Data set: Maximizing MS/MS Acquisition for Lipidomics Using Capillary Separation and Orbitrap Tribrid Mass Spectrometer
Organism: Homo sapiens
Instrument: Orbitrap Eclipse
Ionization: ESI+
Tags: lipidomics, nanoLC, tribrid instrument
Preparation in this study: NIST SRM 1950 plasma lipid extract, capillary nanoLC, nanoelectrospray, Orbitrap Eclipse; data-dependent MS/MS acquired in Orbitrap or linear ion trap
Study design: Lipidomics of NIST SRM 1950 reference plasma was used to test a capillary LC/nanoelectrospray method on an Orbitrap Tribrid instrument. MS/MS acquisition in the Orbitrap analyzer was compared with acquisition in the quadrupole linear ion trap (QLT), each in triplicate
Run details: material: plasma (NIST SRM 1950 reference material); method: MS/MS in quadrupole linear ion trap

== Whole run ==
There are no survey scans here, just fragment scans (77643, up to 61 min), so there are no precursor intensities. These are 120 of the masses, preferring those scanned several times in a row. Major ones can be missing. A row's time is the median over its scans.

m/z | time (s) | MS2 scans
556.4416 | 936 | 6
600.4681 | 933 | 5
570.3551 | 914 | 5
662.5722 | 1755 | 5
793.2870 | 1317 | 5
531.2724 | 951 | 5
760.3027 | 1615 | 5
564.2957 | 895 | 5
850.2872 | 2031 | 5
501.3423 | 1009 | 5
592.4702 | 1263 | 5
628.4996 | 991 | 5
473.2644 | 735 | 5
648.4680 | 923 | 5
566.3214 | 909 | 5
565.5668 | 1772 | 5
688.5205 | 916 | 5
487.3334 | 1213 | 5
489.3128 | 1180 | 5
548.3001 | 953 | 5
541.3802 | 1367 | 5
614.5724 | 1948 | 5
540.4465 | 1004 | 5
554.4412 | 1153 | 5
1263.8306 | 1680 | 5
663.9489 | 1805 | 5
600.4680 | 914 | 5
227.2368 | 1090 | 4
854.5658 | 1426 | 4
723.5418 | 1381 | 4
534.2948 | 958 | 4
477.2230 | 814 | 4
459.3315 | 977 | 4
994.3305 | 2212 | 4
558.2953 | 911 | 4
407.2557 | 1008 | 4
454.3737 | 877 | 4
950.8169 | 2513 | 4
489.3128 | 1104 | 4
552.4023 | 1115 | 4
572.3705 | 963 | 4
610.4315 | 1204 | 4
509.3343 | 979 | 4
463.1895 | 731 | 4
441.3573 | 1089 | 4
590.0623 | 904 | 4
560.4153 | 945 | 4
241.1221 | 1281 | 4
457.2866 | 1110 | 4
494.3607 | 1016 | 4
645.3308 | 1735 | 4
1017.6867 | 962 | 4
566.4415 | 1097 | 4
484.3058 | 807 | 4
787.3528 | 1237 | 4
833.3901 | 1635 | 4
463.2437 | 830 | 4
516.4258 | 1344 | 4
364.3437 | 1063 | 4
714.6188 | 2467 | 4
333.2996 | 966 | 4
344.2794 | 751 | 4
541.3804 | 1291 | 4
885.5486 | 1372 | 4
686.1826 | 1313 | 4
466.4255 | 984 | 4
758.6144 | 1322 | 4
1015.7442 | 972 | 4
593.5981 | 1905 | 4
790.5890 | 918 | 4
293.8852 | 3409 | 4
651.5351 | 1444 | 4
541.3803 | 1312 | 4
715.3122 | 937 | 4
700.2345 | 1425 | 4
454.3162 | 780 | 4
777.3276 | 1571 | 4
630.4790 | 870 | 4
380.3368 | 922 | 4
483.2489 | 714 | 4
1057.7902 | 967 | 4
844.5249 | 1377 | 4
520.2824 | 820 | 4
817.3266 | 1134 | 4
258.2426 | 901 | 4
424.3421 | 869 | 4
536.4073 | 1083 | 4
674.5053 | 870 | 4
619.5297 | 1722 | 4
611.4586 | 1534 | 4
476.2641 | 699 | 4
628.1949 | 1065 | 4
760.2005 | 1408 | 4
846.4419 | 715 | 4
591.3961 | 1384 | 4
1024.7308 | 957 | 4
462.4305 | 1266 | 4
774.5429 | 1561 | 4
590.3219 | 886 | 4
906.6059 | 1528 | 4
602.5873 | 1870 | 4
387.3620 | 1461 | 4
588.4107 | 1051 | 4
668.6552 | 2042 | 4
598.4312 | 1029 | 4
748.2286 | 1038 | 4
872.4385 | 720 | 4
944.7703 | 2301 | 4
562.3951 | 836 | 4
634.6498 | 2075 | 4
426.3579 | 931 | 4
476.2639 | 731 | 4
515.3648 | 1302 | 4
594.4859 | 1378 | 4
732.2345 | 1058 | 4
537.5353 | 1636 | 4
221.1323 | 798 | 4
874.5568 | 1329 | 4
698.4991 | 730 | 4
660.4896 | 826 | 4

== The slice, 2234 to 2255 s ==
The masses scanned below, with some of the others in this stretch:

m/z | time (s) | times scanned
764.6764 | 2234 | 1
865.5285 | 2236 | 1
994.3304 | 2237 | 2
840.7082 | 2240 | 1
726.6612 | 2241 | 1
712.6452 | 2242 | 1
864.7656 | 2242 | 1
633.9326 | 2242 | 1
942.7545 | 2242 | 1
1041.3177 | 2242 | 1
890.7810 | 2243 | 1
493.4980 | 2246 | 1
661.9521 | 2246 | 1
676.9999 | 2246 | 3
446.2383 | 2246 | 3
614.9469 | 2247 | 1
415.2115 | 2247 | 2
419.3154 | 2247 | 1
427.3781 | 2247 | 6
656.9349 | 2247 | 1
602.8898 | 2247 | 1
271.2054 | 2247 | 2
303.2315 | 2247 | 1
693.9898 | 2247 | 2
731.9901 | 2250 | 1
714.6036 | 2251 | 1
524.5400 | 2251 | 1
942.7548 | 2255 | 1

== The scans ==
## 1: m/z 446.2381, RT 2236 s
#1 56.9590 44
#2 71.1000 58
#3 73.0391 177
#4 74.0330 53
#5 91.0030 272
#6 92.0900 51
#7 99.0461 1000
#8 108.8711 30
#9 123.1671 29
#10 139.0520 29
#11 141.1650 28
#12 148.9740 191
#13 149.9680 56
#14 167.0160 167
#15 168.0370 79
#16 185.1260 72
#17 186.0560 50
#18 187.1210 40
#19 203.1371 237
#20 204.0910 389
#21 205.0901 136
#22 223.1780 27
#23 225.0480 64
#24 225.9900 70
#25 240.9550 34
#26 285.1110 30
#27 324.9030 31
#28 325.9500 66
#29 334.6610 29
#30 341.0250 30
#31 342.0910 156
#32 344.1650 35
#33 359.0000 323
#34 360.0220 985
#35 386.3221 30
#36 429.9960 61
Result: Tentative composition C21H36NO9+. Some main peaks are unassigned, so the spectrum may be mixed.

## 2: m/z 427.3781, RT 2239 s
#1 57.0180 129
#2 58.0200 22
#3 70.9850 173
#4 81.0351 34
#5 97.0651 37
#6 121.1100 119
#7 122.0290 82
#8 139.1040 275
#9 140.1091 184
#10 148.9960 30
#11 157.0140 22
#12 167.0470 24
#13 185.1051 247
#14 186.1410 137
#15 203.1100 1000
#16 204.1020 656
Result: Composition C26H51O4+; not identified further. This scan alone may not settle the call. Some main peaks are unassigned, so the spectrum may be mixed.

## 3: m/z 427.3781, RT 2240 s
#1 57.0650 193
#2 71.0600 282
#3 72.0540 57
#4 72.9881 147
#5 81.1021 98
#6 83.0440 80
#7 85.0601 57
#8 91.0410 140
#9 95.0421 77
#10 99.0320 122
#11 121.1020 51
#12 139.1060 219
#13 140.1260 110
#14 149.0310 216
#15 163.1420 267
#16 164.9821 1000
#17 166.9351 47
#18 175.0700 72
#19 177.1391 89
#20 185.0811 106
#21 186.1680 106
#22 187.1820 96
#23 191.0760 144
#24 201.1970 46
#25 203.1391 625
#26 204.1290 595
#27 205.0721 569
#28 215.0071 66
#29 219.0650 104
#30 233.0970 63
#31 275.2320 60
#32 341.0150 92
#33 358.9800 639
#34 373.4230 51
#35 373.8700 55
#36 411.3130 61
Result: Composition C26H51O4+; not identified further. This scan alone may not settle the call. Some main peaks are unassigned, so the spectrum may be mixed.

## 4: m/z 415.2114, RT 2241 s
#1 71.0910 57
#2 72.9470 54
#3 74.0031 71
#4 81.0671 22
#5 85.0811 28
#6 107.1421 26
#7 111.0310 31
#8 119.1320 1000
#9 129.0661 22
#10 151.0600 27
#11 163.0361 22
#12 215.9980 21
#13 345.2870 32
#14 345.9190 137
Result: Tentative composition C24H31O6+. This ion alone may not settle the call. Some main peaks are unassigned, so the spectrum may be mixed.

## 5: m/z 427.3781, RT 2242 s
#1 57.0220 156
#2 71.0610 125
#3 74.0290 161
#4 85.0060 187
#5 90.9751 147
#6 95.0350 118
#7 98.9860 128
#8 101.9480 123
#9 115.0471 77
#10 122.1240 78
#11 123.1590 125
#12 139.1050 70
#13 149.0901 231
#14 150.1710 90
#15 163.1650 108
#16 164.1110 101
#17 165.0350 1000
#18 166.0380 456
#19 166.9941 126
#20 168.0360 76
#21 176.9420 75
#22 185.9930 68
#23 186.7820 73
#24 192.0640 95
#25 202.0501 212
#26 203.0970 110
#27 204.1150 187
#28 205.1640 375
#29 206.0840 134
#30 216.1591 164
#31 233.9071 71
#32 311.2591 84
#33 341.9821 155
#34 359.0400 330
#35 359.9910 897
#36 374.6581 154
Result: Composition C26H51O4+; not identified further. This scan alone may not settle the call. Some main peaks are unassigned, so the spectrum may be mixed.

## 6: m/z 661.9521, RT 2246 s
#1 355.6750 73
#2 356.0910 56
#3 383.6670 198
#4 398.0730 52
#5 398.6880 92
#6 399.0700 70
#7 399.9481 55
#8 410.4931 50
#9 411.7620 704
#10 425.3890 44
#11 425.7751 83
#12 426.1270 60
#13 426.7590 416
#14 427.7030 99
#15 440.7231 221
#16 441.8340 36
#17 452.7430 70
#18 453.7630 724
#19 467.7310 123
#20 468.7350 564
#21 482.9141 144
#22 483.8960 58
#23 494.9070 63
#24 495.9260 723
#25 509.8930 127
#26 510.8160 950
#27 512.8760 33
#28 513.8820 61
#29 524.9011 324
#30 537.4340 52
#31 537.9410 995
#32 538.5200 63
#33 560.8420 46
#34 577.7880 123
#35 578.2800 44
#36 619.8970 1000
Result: Likely inorganic or metal-containing ion.

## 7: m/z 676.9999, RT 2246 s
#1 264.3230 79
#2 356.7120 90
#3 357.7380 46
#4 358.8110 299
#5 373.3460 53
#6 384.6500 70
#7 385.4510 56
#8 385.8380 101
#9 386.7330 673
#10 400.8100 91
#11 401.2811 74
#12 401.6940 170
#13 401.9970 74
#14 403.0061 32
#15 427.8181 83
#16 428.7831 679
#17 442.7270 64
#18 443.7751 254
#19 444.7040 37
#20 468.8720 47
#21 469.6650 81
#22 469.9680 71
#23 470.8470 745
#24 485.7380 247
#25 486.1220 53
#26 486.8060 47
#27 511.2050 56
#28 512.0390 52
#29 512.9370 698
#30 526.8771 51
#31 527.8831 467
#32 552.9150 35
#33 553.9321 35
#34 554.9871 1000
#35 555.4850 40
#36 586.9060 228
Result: Likely inorganic or metal-containing ion.

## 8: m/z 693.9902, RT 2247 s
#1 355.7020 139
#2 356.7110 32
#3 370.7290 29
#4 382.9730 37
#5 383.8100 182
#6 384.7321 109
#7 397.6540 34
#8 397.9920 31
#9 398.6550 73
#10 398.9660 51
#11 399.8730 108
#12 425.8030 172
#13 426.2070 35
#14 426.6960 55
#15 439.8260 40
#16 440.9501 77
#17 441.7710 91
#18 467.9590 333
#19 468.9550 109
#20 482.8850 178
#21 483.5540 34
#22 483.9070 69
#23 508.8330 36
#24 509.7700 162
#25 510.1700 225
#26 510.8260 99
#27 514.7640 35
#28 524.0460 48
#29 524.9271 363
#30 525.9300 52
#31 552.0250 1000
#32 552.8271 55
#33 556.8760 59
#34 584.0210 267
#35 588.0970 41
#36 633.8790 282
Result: Likely inorganic or metal-containing ion.

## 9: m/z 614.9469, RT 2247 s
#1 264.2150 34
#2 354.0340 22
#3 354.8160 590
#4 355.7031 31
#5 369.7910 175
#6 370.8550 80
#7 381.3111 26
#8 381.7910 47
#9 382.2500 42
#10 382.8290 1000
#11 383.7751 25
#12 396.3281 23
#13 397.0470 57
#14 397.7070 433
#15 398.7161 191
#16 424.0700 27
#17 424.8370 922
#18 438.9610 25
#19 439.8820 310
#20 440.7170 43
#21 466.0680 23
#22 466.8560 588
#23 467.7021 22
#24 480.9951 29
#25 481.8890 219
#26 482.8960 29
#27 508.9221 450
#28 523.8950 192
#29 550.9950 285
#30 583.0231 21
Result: Likely inorganic or metal-containing ion.

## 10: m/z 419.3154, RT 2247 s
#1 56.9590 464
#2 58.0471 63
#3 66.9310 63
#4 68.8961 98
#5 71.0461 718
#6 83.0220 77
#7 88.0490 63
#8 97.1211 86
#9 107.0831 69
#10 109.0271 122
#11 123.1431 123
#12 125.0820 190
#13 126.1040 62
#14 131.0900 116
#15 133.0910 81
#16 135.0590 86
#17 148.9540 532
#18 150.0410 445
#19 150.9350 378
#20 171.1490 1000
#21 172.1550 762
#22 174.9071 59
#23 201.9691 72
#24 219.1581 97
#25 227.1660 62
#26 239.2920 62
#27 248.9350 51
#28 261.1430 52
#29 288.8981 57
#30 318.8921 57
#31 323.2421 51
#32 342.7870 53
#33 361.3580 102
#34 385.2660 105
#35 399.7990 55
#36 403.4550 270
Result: Tentative composition C26H43O4+. Some main peaks are unassigned, so the spectrum may be mixed.

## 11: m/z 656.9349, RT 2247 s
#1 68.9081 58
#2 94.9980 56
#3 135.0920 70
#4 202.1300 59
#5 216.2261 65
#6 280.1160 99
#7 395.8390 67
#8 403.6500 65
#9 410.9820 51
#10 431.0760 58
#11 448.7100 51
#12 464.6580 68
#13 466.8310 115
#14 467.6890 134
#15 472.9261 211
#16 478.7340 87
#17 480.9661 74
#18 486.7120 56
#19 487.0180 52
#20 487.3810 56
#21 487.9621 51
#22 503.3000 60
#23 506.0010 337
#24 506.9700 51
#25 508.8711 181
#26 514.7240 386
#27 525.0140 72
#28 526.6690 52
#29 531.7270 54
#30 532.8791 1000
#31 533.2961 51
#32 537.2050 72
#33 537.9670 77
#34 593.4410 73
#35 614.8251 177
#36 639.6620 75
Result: Likely inorganic or metal-containing ion.

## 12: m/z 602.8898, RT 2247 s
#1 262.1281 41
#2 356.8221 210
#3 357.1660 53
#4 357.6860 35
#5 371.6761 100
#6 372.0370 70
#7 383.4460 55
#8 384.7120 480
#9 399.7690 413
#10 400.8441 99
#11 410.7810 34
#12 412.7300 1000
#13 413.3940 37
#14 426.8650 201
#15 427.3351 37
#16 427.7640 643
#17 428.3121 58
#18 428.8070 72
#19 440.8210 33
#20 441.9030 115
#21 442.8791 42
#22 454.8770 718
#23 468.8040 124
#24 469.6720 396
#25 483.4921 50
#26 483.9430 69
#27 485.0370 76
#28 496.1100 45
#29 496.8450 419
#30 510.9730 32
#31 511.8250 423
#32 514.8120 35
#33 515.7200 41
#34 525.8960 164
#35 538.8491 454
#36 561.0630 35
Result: Likely inorganic or metal-containing ion.

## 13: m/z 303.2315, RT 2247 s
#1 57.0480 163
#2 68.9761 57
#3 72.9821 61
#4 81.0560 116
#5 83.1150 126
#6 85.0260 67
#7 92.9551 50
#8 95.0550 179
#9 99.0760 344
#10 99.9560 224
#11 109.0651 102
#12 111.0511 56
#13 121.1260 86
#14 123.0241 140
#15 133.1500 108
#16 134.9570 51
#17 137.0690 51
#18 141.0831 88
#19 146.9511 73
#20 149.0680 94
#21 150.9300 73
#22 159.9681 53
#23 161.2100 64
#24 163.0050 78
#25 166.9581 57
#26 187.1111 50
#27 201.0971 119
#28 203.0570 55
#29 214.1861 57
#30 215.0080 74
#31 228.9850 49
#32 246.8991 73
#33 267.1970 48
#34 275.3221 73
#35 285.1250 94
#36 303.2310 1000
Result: Tentative composition C20H31O2+. Some main peaks are unassigned, so the spectrum may be mixed.

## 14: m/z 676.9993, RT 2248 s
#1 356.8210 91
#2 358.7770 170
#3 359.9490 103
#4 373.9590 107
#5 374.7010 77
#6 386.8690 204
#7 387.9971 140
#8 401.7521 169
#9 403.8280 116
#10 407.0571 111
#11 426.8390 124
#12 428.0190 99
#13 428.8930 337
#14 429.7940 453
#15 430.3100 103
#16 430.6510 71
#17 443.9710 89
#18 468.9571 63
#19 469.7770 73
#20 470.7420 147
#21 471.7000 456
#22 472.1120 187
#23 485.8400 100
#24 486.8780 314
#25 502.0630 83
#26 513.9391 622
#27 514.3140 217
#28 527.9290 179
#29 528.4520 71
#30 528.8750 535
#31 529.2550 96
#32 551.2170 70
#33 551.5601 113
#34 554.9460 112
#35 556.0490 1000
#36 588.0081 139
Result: Likely inorganic or metal-containing ion.

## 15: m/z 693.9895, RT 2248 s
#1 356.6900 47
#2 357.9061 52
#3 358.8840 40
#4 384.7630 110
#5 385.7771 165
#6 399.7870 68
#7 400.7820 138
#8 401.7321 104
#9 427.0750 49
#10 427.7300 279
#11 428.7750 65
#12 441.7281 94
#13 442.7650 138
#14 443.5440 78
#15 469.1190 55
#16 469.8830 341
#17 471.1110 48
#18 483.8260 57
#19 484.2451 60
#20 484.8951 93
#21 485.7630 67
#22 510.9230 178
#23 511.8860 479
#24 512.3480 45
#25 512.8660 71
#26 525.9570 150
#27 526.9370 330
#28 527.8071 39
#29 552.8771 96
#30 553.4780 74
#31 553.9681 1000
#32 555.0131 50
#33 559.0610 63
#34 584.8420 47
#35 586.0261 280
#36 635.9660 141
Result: Likely inorganic or metal-containing ion.

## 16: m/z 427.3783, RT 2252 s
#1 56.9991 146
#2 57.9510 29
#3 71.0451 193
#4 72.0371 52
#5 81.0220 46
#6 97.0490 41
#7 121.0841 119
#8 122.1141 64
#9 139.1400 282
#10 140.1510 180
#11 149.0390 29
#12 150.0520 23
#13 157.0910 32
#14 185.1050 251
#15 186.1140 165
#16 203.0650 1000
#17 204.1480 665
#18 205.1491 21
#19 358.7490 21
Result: Composition C26H51O4+; not identified further. This scan alone may not settle the call. Some main peaks are unassigned, so the spectrum may be mixed.

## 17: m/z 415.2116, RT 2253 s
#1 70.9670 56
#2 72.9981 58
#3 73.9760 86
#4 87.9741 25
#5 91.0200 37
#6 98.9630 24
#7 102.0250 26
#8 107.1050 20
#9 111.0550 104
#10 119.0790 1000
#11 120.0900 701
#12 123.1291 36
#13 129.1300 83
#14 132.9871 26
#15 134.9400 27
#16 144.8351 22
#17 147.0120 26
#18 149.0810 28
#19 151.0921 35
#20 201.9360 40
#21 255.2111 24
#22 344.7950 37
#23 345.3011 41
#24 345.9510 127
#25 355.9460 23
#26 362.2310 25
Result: Tentative composition C24H31O6+. Some main peaks are unassigned, so the spectrum may be mixed.

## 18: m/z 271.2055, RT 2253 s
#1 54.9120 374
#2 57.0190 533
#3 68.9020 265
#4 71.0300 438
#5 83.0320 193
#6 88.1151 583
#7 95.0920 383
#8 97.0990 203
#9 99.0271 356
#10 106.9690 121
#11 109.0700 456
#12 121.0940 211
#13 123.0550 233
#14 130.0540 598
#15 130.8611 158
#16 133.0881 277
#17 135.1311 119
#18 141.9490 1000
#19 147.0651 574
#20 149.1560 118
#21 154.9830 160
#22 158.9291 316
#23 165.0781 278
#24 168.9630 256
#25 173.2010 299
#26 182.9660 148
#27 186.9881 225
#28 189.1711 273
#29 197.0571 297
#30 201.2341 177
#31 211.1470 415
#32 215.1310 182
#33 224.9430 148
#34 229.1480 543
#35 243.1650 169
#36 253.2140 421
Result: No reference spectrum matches. No formula scored well.

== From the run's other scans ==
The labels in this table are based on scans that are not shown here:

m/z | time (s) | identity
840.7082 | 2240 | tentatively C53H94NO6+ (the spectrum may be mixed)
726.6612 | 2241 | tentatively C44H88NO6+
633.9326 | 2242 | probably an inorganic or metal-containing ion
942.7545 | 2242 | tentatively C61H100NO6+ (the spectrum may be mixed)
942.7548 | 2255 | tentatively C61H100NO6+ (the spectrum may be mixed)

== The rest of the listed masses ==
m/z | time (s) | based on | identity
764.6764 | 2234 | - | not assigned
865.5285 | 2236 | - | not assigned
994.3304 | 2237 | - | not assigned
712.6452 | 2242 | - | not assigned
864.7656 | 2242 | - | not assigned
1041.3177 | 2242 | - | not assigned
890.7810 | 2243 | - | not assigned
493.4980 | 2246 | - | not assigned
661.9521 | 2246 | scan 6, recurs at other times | probably an inorganic or metal-containing ion (perhaps background, or a peak's tail)
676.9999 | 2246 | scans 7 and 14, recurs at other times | probably an inorganic or metal-containing ion (perhaps background, or a peak's tail)
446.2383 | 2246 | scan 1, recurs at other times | tentatively C21H36NO9+ (the spectrum may be mixed) (perhaps background, or a peak's tail)
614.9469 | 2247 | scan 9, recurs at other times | probably an inorganic or metal-containing ion (perhaps background, or a peak's tail)
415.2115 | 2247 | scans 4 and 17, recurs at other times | tentatively C24H31O6+ (the spectrum may be mixed) (perhaps background, or a peak's tail)
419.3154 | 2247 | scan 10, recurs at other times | tentatively C26H43O4+ (the spectrum may be mixed) (perhaps background, or a peak's tail)
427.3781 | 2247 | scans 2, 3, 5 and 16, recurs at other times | probably C26H51O4+ (the spectrum may be mixed) (perhaps background, or a peak's tail)
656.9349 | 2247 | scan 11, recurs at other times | probably an inorganic or metal-containing ion (perhaps background, or a peak's tail)
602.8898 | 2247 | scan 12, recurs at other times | probably an inorganic or metal-containing ion (perhaps background, or a peak's tail)
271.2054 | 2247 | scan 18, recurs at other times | not assigned (perhaps background, or a peak's tail)
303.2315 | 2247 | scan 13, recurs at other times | tentatively C20H31O2+ (the spectrum may be mixed) (perhaps background, or a peak's tail)
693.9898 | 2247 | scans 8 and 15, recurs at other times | probably an inorganic or metal-containing ion (perhaps background, or a peak's tail)
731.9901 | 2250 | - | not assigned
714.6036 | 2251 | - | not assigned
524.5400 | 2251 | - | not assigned